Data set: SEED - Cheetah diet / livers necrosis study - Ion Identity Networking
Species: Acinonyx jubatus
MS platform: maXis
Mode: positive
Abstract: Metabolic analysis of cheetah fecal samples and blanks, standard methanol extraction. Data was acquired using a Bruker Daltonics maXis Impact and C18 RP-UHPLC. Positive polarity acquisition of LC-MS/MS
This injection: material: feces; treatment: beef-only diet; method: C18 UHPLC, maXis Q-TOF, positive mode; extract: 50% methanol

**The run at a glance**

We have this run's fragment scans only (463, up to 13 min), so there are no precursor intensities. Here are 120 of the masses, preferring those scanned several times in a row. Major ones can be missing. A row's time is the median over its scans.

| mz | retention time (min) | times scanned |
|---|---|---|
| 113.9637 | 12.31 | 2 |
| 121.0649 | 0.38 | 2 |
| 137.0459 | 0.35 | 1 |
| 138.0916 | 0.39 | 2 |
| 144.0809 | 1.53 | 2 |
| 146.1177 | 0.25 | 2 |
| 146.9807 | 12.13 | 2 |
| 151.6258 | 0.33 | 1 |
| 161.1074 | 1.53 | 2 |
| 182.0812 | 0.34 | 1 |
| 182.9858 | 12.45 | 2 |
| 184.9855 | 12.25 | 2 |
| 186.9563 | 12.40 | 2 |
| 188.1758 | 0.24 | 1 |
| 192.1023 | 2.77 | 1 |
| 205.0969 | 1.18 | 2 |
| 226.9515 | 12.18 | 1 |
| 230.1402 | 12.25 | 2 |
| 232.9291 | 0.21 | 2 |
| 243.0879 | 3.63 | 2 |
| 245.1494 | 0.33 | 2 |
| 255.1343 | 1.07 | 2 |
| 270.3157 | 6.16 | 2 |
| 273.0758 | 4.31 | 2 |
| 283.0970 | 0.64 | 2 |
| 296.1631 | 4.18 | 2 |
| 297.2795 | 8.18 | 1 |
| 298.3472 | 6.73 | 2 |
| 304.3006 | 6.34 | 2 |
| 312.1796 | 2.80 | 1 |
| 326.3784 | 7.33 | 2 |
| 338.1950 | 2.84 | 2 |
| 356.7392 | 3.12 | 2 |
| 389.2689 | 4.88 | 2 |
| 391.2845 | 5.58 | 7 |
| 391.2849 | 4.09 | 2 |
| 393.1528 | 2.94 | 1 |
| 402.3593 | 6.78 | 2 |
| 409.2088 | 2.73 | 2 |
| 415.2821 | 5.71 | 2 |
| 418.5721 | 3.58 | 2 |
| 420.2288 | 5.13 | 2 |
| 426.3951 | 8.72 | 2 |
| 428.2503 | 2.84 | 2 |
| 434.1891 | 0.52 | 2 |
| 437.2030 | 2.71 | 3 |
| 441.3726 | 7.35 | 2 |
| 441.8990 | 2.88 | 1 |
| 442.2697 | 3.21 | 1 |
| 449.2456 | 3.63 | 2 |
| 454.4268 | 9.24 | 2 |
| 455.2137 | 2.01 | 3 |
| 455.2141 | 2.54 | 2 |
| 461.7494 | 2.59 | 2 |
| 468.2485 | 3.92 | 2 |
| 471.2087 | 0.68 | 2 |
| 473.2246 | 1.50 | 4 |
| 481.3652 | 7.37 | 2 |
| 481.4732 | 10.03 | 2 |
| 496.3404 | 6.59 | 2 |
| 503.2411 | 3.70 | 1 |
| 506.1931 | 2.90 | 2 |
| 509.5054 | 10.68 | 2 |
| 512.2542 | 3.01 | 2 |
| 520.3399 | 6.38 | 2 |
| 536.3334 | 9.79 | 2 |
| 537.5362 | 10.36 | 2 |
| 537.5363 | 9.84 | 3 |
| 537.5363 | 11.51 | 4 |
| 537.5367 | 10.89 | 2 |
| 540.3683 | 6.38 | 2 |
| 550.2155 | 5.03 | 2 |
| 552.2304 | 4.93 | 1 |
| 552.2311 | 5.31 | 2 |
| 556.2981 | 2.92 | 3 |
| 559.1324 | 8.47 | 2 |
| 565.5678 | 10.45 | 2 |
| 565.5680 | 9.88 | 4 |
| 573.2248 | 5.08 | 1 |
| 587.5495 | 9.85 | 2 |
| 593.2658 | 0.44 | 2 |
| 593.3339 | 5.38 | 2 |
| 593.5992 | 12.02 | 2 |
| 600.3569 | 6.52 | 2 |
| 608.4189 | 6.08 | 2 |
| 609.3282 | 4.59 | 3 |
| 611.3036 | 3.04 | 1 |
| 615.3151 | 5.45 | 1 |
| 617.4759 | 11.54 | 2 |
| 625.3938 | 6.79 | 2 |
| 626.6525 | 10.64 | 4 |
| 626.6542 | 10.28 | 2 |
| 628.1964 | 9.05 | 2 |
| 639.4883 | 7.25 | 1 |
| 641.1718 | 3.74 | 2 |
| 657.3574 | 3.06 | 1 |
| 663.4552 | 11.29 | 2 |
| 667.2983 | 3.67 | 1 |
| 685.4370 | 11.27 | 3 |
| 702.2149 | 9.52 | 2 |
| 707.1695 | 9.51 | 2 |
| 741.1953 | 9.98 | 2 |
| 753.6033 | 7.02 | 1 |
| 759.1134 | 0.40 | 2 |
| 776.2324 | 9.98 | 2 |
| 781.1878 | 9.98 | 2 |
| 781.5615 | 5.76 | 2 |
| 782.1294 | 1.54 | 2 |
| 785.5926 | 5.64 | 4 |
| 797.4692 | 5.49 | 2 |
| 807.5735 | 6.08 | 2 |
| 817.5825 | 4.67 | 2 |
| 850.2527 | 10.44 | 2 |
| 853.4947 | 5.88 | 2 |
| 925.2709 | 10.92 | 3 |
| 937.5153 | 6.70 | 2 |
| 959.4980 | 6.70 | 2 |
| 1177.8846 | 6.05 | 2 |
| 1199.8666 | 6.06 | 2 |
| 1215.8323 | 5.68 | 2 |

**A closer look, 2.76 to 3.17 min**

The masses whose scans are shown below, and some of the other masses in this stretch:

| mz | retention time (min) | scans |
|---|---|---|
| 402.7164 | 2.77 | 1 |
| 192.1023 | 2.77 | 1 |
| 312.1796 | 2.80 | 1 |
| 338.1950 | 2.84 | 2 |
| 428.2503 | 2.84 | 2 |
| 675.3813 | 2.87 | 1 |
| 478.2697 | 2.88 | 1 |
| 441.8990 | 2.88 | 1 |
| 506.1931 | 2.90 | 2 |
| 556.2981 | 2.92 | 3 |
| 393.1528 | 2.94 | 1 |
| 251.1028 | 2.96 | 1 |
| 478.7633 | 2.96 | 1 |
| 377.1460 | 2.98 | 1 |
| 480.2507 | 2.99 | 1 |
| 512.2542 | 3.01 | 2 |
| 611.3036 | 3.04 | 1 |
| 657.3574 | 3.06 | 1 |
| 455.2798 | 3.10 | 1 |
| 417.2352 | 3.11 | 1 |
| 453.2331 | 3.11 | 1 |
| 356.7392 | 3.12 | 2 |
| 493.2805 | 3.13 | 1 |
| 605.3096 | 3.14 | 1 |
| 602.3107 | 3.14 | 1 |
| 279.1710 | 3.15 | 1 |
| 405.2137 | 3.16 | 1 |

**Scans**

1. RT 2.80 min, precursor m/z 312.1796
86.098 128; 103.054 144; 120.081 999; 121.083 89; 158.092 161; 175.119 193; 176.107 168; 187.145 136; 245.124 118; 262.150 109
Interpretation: Low-mass fragments fit 120.081 C8H10N+, 103.054 C8H7+. Commonly read as 120.081 (phenylalanine immonium), though other structures fit. Tentative formulas, best first: C16H26NO5+ 0.10.

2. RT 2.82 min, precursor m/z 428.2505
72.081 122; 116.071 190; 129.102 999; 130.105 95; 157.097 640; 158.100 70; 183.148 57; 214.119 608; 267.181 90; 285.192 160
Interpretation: [M+H]+ of C19H33N5O6; a weak lead is CC(C)C(NC(=O)CN)C(=O)NCC(=O)NC(C(=O)N1CCCC1C(=O)O)C(C)C or something close to it.
Peak formulas, by exact mass:
285.192 C13H25N4O3+ (C6H9NO3 lost)
267.181 C12H27O6+ (C7H7N5 lost)
214.119 C9H16N3O3+
157.097 C7H13N2O2+
129.102 C6H13N2O+
116.071 C5H10NO2+
72.081 C4H10N+

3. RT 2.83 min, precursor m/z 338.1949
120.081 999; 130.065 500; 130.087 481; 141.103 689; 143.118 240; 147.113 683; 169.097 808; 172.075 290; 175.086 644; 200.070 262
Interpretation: Tentative composition C16H29NNaO5+. Another ion of the same compound would help confirm this.

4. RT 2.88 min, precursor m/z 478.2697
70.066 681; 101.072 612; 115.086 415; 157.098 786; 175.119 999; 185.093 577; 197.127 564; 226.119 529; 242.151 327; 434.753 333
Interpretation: Low-mass fragments fit 115.086 C5H11N2O+, 101.072 C4H9N2O+.

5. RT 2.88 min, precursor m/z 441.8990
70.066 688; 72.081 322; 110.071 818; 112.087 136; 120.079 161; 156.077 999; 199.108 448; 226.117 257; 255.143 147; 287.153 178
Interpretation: Low-mass fragments fit 156.077 C6H10N3O2+, 110.071 C5H8N3+, 72.081 C4H10N+, 70.066 C4H8N+. Commonly read as 110.071 (histidine immonium), 70.066 (proline immonium), though other structures fit.

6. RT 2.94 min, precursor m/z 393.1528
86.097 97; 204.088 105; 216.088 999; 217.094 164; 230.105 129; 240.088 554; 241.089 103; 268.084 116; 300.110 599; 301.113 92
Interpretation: [M+H]+ of C16H20N6O6; best candidate, uncertain: COC(=O)NC(C(=O)OC)C(O)Cc1c(C)nc2n(C)c3nc[nH]c3c(=O)n12.
Peak formulas, by exact mass:
300.110 C14H14N5O3+ (C2H7NO3 lost)
240.088 C12H10N5O+ (C4H11NO5 lost)
230.105 C13H14N2O2+•
204.088 C9H10N5O+ (C7H11NO5 lost)
86.097 C5H12N+
Possible structures for C16H20N6O6 [M+H]+ (probability):
COC(=O)NC(C(=O)OC)C(O)Cc1c(C)nc2n(C)c3nc[nH]c3c(=O)n12: 63%
COC(=O)NC(CC(O)c1c(C)nc2n(C)c3nc[nH]c3c(=O)n12)C(=O)OC (in silico): 3%
something else: 34%

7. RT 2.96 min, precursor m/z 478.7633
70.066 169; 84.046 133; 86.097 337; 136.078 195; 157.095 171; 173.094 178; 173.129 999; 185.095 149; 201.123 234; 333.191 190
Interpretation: Low-mass fragments fit 173.129 C8H17N2O2+, 86.097 C5H12N+. Commonly read as 86.097 (leucine or isoleucine immonium), though other structures fit.

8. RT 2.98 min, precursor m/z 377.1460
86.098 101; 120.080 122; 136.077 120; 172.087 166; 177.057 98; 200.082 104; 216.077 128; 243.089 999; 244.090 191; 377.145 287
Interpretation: [M+H]+ of C17H20N4O6, probably Riboflavin, Cc1cc2nc3c(=O)[nH]c(=O)nc-3n(CC(O)C(O)C(O)CO)c2cc1C.
Peak formulas, by exact mass:
377.145 C17H21N4O6+ precursor
216.077 C11H10N3O2+ (C6H11NO4 lost)
200.082 C11H10N3O+ (C6H11NO5 lost)
172.087 C10H10N3+
136.077 C8H10NO+
120.080 C8H10N+
Possible structures for C17H20N4O6 [M+H]+ (probability):
Riboflavin, Cc1cc2nc3c(=O)[nH]c(=O)nc-3n(CC(O)C(O)C(O)CO)c2cc1C: 88%
something else: 12%

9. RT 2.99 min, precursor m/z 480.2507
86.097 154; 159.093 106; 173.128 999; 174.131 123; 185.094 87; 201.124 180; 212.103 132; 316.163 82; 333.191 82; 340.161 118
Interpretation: Low-mass fragments fit 173.128 C8H17N2O2+, 86.097 C5H12N+. Commonly read as 86.097 (leucine or isoleucine immonium), though other structures fit.

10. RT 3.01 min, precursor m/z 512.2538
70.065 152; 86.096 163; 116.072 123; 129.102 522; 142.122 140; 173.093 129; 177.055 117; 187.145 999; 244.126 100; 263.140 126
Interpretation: Low-mass fragments fit 129.102 C6H13N2O+, 86.096 C5H12N+, 70.065 C4H8N+. Commonly read as 86.096 (leucine or isoleucine immonium), 70.065 (proline immonium), though other structures fit.

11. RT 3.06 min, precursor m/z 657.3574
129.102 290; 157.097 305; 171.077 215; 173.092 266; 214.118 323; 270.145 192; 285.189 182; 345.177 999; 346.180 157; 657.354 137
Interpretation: Tentative composition C28H49N8O10+.
Peak formulas, by exact mass:
657.354 C28H49N8O10+ precursor
285.189 C8H25N6O5+
270.145 C12H20N3O4+
214.118 C9H16N3O3+
173.092 C7H13N2O3+
171.077 C7H11N2O3+
157.097 C7H13N2O2+
129.102 C6H13N2O+

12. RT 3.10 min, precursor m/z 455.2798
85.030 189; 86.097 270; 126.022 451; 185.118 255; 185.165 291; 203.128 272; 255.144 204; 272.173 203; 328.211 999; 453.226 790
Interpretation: Low-mass fragments fit 86.097 C5H12N+. Commonly read as 86.097 (leucine or isoleucine immonium), though other structures fit.

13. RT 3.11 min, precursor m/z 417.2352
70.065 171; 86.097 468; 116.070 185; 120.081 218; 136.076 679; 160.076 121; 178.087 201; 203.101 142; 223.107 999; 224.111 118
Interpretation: Tentative composition C18H33N4O7+. This spectrum alone may not be enough to confirm it.
Peak formulas, by exact mass:
223.107 C11H15N2O3+ (C7H18N2O4 lost)
160.076 C10H10NO+
136.076 C8H10NO+
120.081 C8H10N+
116.070 C5H10NO2+
86.097 C5H12N+
70.065 C4H8N+

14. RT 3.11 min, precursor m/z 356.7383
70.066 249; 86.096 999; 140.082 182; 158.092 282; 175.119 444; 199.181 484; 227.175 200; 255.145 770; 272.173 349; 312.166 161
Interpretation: Low-mass fragments fit 140.082 C6H10N3O+, 86.096 C5H12N+, 70.066 C4H8N+. Commonly read as 86.096 (leucine or isoleucine immonium), 70.066 (proline immonium), though other structures fit.

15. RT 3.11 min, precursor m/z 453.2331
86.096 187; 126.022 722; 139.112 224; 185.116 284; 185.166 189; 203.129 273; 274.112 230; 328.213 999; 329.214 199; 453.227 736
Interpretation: Low-mass fragments fit 139.112 C9H15O+, 86.096 C5H12N+. Commonly read as 86.096 (leucine or isoleucine immonium), though other structures fit.

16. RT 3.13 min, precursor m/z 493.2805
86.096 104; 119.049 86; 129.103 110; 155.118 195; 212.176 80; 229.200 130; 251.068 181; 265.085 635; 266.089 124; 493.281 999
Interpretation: Ion C28H37N4O4+, likely [M+H]+ of C28H36N4O4; structure open.
Peak formulas, by exact mass:
493.281 C28H37N4O4+ precursor
265.085 C17H13O3+
251.068 C14H9N3O2+•
212.176 C11H22N3O+
155.118 C8H15N2O+
129.103 C6H13N2O+
119.049 C8H7O+
86.096 C5H12N+
Possible structures for C28H36N4O4 [M+H]+ (probability):
O=C1C2c3cc(ccc3OC2c2ccc(O)cc2)C2CC(O)=NCCCN1CCCCNCCCN2: 27%
O=C1CC2NCCCNCCCCN(CCCN1)C(=O)C=Cc1ccc(O)c(c1)Oc1ccc2cc1: 15%
O=C1CC2NCCCNCCCCN(CCCN1)C(=O)C1c3c(cccc32)OC1c1ccc(O)cc1: 14%
something else: 44%

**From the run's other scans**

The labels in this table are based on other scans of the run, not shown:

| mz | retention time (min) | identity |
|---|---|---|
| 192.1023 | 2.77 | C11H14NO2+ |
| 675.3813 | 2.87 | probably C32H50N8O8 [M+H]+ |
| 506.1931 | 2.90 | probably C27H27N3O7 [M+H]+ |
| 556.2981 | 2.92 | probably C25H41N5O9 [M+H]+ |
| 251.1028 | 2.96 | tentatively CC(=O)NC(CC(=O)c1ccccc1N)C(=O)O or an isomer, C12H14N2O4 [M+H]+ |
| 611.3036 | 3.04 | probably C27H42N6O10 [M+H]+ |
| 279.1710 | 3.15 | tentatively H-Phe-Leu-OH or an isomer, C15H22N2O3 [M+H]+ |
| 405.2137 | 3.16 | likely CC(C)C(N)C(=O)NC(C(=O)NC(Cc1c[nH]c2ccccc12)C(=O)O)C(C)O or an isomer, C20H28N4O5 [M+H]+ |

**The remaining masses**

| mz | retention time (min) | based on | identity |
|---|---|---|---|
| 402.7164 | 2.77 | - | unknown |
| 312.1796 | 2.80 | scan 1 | unknown |
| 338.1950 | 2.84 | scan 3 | tentatively C16H29NNaO5+ |
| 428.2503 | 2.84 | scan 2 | tentatively CC(C)C(NC(=O)CN)C(=O)NCC(=O)NC(C(=O)N1CCCC1C(=O)O)C(C)C or an isomer, C19H33N5O6 [M+H]+ |
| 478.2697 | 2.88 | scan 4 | unknown |
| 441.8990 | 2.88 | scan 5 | unknown |
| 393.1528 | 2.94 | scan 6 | tentatively COC(=O)NC(C(=O)OC)C(O)Cc1c(C)nc2n(C)c3nc[nH]c3c(=O)n12, C16H20N6O6 [M+H]+ |
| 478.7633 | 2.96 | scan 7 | unknown |
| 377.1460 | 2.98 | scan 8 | likely Riboflavin, C17H20N4O6 [M+H]+ |
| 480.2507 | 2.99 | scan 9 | unknown |
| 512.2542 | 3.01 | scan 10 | unknown |
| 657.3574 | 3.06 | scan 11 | tentatively C28H49N8O10+ |
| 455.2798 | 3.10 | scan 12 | unknown |
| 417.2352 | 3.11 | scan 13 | tentatively C18H33N4O7+ |
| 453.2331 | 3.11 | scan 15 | unknown |
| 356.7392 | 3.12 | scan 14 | unknown |
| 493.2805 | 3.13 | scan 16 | probably C28H36N4O4 [M+H]+ |
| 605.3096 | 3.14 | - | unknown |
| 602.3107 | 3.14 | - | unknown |